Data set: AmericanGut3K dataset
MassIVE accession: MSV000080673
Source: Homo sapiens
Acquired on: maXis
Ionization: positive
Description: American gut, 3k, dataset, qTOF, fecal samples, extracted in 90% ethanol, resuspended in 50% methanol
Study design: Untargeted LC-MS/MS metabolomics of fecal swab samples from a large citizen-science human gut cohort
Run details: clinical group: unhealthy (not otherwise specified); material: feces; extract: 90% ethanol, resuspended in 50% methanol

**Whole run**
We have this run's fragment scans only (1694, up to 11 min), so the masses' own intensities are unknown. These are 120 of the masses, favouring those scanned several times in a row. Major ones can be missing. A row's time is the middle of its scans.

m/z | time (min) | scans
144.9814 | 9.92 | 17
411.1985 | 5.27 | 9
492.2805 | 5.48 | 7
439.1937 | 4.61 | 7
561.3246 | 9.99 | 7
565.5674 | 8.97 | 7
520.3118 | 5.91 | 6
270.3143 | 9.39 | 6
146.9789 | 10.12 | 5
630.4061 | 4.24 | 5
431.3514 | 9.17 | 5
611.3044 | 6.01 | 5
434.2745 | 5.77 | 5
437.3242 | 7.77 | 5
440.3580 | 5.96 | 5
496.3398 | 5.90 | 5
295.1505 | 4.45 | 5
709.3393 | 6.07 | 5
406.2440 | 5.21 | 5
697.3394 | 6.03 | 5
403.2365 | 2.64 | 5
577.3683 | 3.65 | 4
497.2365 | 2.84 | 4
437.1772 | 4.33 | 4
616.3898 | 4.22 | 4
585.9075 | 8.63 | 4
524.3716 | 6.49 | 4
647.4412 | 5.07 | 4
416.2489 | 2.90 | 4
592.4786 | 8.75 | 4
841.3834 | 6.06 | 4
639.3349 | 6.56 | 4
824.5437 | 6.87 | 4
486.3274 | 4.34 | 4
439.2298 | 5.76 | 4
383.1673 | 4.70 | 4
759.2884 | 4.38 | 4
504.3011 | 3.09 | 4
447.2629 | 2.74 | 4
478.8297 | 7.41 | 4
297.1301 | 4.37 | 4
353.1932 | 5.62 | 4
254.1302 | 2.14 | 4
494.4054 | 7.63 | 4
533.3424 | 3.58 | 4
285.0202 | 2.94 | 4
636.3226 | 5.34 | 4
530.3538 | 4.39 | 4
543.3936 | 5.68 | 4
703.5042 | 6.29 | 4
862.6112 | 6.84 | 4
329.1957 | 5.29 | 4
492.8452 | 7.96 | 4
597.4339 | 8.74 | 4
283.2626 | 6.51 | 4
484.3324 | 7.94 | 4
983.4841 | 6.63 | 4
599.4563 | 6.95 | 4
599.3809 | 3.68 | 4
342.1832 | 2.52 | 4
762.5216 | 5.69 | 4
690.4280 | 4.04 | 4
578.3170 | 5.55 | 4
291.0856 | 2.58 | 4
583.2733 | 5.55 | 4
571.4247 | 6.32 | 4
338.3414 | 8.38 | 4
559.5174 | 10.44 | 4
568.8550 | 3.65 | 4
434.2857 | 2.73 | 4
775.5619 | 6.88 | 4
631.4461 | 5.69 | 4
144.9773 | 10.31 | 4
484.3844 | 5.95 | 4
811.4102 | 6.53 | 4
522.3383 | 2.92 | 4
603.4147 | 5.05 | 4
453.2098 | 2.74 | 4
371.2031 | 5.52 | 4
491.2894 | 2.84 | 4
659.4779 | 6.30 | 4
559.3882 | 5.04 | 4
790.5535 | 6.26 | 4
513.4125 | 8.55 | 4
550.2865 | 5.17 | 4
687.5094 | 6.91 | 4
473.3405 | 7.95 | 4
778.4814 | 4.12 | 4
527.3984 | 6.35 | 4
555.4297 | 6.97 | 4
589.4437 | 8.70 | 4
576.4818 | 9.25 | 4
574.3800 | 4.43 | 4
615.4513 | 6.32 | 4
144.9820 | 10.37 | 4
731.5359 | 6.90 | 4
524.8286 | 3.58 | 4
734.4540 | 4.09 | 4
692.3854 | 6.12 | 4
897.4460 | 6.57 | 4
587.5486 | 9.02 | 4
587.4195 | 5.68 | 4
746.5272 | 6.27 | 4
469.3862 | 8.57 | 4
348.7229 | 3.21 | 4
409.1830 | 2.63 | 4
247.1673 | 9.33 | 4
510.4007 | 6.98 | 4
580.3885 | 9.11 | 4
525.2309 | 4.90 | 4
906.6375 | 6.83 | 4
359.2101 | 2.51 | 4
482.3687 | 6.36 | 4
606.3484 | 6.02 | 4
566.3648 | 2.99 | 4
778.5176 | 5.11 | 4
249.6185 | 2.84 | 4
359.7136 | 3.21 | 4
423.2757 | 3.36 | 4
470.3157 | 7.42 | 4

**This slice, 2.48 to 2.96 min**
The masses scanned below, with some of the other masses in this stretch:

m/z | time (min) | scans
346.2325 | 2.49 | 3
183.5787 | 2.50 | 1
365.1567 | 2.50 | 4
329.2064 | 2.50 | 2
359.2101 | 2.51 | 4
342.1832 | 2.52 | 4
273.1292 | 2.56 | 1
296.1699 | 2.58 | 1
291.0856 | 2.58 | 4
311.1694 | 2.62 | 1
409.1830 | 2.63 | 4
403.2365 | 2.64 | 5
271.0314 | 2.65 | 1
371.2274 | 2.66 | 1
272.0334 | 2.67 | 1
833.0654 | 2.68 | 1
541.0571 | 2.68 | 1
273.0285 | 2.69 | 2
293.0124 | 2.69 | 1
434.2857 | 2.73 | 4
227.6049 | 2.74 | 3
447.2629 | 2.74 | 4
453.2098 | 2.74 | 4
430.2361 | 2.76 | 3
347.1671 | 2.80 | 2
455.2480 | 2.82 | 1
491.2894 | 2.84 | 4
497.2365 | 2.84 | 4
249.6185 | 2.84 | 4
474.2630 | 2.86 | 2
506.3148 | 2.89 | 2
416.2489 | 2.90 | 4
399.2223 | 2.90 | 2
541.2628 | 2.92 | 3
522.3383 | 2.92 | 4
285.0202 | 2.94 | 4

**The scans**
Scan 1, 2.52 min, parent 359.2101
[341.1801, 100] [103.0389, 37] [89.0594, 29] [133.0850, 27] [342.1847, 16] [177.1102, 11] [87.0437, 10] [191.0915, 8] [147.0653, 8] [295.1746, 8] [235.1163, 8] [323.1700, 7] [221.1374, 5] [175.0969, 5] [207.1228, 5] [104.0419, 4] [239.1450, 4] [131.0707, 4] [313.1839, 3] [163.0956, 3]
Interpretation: Reads as magnesium adduct ion (MgC17H35O4S+).

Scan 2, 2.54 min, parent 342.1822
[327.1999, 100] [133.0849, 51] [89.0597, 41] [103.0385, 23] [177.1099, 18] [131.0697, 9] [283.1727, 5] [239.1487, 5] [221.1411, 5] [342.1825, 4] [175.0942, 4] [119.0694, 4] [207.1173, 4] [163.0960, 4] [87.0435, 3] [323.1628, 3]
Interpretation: Reads as magnesium adduct ion (MgC18H28N3S+).

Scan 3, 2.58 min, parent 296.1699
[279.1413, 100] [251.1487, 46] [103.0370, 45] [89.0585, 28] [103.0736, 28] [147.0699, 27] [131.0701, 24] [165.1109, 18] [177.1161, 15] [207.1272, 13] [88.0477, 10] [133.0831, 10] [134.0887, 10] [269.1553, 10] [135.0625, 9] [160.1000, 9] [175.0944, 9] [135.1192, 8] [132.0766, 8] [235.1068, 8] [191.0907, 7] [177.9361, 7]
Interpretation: Losses from the precursor: NH3 to 279.1413. By mass alone: 131.0701 C6H11O3+, 89.0585 C4H9O2+.

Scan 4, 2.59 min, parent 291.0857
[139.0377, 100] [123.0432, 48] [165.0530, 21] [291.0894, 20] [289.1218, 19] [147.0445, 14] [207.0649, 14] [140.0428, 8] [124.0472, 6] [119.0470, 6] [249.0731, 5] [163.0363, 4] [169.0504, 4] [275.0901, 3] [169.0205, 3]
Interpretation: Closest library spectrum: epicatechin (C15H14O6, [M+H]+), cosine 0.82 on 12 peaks; too weak to name it.

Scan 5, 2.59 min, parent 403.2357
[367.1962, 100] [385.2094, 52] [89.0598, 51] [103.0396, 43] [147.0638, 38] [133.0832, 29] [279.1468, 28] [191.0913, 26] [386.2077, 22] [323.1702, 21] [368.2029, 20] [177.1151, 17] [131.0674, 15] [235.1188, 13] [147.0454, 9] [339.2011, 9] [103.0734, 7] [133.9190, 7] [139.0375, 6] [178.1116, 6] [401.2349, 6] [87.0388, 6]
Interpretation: Reads as metal adduct ion.

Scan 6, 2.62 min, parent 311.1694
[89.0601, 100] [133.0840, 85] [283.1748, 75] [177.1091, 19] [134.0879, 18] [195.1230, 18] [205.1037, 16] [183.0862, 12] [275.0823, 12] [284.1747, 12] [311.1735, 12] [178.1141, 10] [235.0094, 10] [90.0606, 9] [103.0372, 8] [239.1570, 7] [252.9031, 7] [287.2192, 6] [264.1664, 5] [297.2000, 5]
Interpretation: Ion C13H27O8+, likely [M+H]+ of C13H26O8; structure open. A better scan would help confirm this.
Annotated peaks: 89.0601 C4H9O2+ | 183.0862 C6H15O6+ (C7H12O2 lost) | 195.1230 C8H19O5+ (C5H8O3 lost) | 283.1748 C12H27O7+ (CO lost)
Chance of each structure for C13H26O8 [M+H]+: 0.21 O=C(O)CCOCCOCCOCCOCCOCCO | 0.11 COC(=O)COCCOCCOCCOCCOCCO | 0.04 O=COCCOCCOCCOCCOCCOCCO | 0.64 other

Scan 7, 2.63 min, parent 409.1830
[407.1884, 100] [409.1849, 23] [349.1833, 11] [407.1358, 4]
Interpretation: Ion formula probably C16H34KO9+. Another ion of the same compound would help confirm this. Some main peaks are unassigned, so the spectrum may be mixed.

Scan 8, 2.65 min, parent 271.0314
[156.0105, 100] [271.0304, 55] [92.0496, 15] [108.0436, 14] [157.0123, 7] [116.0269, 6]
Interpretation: [M+H]+, C9H10N4O2S2, Cc1nnc(NS(=O)(=O)c2ccc(N)cc2)s1, sulfamethizole [level 2].
Annotated peaks: 92.0496 C6H6N+ (*c1ccc(N)cc1) | 108.0436 C6H6NO+ (C3H5N3OS2 lost) | 116.0269 C3H6N3S+ (C6H5NO2S lost) | 156.0105 C6H6NO2S+ (*S(=O)(=O)c1ccc(N)cc1) | 271.0304 C9H11N4O2S2+ (precursor)

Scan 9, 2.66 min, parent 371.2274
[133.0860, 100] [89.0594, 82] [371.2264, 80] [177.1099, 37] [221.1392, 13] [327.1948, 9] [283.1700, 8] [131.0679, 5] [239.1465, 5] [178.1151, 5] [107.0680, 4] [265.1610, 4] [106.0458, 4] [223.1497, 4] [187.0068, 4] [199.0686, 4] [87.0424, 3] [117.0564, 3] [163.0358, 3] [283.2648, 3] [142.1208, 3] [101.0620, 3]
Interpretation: The ion is C16H35O9+. A better scan would help confirm this.
Annotated peaks: 89.0594 C4H9O2+ | 133.0860 C6H13O3+ | 239.1465 C10H23O6+ (C6H12O3 lost) | 371.2264 C16H35O9+ (precursor)

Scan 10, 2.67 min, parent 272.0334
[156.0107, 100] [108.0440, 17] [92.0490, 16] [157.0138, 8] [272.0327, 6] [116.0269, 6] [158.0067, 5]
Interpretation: Tentatively sulfamethizole, Cc1nnc(NS(=O)(=O)c2ccc(N)cc2)s1 (C9H10N4O2S2, [M+H]+). The selected precursor is its M+1 isotope peak.

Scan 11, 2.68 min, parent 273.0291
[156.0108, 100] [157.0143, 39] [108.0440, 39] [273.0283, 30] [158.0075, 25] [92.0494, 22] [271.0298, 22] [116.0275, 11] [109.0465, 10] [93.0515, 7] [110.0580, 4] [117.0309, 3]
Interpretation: Likely sulfamethizole, Cc1nnc(NS(=O)(=O)c2ccc(N)cc2)s1 (C9H10N4O2S2, [M+H]+). The selected precursor is its M+2 isotope peak.

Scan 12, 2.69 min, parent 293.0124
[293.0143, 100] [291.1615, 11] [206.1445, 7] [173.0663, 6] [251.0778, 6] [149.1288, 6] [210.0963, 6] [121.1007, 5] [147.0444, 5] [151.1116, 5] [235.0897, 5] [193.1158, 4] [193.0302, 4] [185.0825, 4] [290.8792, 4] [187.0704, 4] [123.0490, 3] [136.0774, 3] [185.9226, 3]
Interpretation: Comes out with scan 8, and together they fit one molecule, C9H10N4O2S2, as [M+H]+ there and [M+Na]+ here. That would make the ion C9H10N4NaO2S2+.

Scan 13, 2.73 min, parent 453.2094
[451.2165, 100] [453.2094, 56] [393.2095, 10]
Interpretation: Ion formula probably C24H31F2O6+. A better scan would help confirm this. Some main peaks are unassigned, so the spectrum may be mixed.

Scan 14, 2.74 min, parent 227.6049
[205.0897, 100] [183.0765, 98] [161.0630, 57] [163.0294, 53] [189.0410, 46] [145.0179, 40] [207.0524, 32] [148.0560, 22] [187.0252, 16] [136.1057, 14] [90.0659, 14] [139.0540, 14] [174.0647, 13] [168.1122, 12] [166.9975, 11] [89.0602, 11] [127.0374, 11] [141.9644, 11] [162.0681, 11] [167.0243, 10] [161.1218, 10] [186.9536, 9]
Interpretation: Unknown.

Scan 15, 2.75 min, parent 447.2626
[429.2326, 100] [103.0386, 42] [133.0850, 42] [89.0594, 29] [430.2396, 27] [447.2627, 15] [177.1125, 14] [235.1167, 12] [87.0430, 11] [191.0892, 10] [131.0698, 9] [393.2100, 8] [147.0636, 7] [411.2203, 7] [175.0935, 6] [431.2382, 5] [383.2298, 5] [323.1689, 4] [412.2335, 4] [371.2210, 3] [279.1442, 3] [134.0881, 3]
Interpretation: By mass alone: 103.0386 C4H7O3+, 89.0594 C4H9O2+, 87.0430 C4H7O2+.

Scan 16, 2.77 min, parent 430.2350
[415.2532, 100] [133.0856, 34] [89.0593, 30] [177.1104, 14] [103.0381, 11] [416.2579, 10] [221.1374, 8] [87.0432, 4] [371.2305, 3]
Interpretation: By mass alone: 133.0856 C6H13O3+, 103.0381 C4H7O3+, 89.0593 C4H9O2+.

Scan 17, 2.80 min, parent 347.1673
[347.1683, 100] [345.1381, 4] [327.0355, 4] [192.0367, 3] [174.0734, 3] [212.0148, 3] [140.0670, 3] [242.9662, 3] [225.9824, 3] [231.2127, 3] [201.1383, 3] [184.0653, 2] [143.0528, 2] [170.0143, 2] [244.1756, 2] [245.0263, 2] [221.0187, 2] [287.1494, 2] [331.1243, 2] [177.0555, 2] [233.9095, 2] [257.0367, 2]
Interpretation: Ion formula probably C14H28NaO8+. Another ion of the same compound would help confirm this.

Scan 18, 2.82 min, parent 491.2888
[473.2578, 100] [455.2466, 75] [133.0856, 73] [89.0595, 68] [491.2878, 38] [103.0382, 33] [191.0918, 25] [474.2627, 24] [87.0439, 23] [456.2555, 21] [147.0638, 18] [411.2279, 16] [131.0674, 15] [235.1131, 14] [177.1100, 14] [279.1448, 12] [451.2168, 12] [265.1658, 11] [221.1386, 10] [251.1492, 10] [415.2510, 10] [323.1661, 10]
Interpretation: Ion formula probably C28H44O5P+. The call may need more than this one scan.

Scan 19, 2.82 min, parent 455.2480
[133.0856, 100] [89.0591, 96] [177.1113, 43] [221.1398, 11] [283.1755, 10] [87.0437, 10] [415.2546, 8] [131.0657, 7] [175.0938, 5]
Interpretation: Ion formula probably C20H39O11+. A better scan would help confirm this.
Annotated peaks: 87.0437 C4H7O2+ | 89.0591 C4H9O2+ | 133.0856 C6H13O3+ | 283.1755 C12H27O7+ (C8H12O4 lost)

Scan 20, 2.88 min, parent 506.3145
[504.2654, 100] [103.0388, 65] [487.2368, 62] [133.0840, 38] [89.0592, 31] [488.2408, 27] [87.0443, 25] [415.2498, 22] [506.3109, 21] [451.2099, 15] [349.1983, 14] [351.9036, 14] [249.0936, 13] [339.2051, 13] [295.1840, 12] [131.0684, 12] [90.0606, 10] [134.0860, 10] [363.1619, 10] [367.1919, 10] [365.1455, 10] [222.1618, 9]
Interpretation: Ion formula probably C21H48NO12+. A better scan would help confirm this. Some main peaks are unassigned, so the spectrum may be mixed.

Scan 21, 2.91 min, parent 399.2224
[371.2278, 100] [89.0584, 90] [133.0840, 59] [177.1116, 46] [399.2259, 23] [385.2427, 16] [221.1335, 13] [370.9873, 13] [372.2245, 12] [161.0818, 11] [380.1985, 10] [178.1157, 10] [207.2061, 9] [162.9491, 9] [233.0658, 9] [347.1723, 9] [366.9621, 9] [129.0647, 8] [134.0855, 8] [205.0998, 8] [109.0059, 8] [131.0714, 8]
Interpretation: Ion formula probably C17H35O10+.
Annotated peaks: 89.0584 C4H9O2+ | 205.0998 C16H13+ | 371.2278 C16H35O9+ (CO lost)
Chance of each structure for C17H34O10 [M+H]+: 0.38 O=C(O)CCOCCOCCOCCOCCOCCOCCOCCO | 0.04 COC(=O)COCCOCCOCCOCCOCCOCCOCCO | 0.58 other

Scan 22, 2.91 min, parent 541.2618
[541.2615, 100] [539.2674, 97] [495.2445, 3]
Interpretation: Ion formula probably C22H46KO12+. A better scan would help confirm this.

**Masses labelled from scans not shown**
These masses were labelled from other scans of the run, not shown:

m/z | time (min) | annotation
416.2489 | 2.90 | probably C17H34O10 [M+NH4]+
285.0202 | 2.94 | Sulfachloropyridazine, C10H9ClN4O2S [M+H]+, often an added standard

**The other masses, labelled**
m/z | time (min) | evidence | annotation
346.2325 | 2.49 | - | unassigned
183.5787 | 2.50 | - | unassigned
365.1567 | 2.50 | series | probably an ethoxylated polymer, one of a series 44.026 Da apart in neutral mass
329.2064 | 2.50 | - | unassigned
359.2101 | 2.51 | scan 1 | probably a magnesium adduct ion, in a PEG-type series, so probably a contaminant
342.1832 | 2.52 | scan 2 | probably a magnesium adduct ion
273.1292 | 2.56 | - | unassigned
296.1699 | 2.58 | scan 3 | unassigned
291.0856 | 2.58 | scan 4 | unassigned
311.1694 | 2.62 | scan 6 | probably C13H26O8 [M+H]+
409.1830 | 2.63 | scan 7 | tentatively C16H34KO9+ (the spectrum may be mixed), in a PEG-type series, so probably a contaminant
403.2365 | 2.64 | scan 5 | probably a metal adduct ion, in a PEG-type series, so probably a contaminant
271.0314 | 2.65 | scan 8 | putatively sulfamethizole, C9H10N4O2S2 [M+H]+, often an added standard
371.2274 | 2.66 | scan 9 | probably C16H35O9+
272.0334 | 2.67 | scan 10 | perhaps an isotope peak of C9H11N4O2S2+
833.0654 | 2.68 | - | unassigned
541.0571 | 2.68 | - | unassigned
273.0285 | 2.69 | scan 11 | perhaps an isotope peak of C9H11N4O2S2+
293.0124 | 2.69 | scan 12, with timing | probably [M+Na]+ of the molecule that gives 271.0314 (putatively sulfamethizole), often an added standard
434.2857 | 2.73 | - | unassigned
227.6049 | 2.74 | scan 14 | unassigned
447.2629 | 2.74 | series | probably an ethoxylated polymer, one of a series 44.026 Da apart in neutral mass
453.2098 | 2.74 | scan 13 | tentatively C24H31F2O6+ (the spectrum may be mixed), in a PEG-type series, so probably a contaminant
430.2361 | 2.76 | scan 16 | unassigned
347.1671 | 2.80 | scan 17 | tentatively C14H28NaO8+
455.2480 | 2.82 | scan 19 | tentatively C20H39O11+
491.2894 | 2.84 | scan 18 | tentatively C28H44O5P+, in a PEG-type series, so probably a contaminant
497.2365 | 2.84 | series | probably an ethoxylated polymer, one of a series 44.026 Da apart in neutral mass
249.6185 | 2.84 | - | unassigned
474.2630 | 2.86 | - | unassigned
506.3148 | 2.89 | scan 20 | tentatively C21H48NO12+ (the spectrum may be mixed)
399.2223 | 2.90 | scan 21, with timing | probably [M+H]+ of the molecule that gives 416.2489 (C17H34O10)
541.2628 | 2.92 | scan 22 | tentatively C22H46KO12+, in a PEG-type series, so probably a contaminant
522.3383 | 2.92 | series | probably an ethoxylated polymer, one of a series 44.026 Da apart in neutral mass

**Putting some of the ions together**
- At 2.65 min, 2 masses probably come from one molecule, putatively sulfamethizole (C9H10N4O2S2), often an added standard: 271.0314 [M+H]+ and 293.0124 [M+Na]+.
- At 2.90 min, 2 masses probably come from one molecule, C17H34O10: 416.2489 [M+NH4]+ and 399.2223 [M+H]+.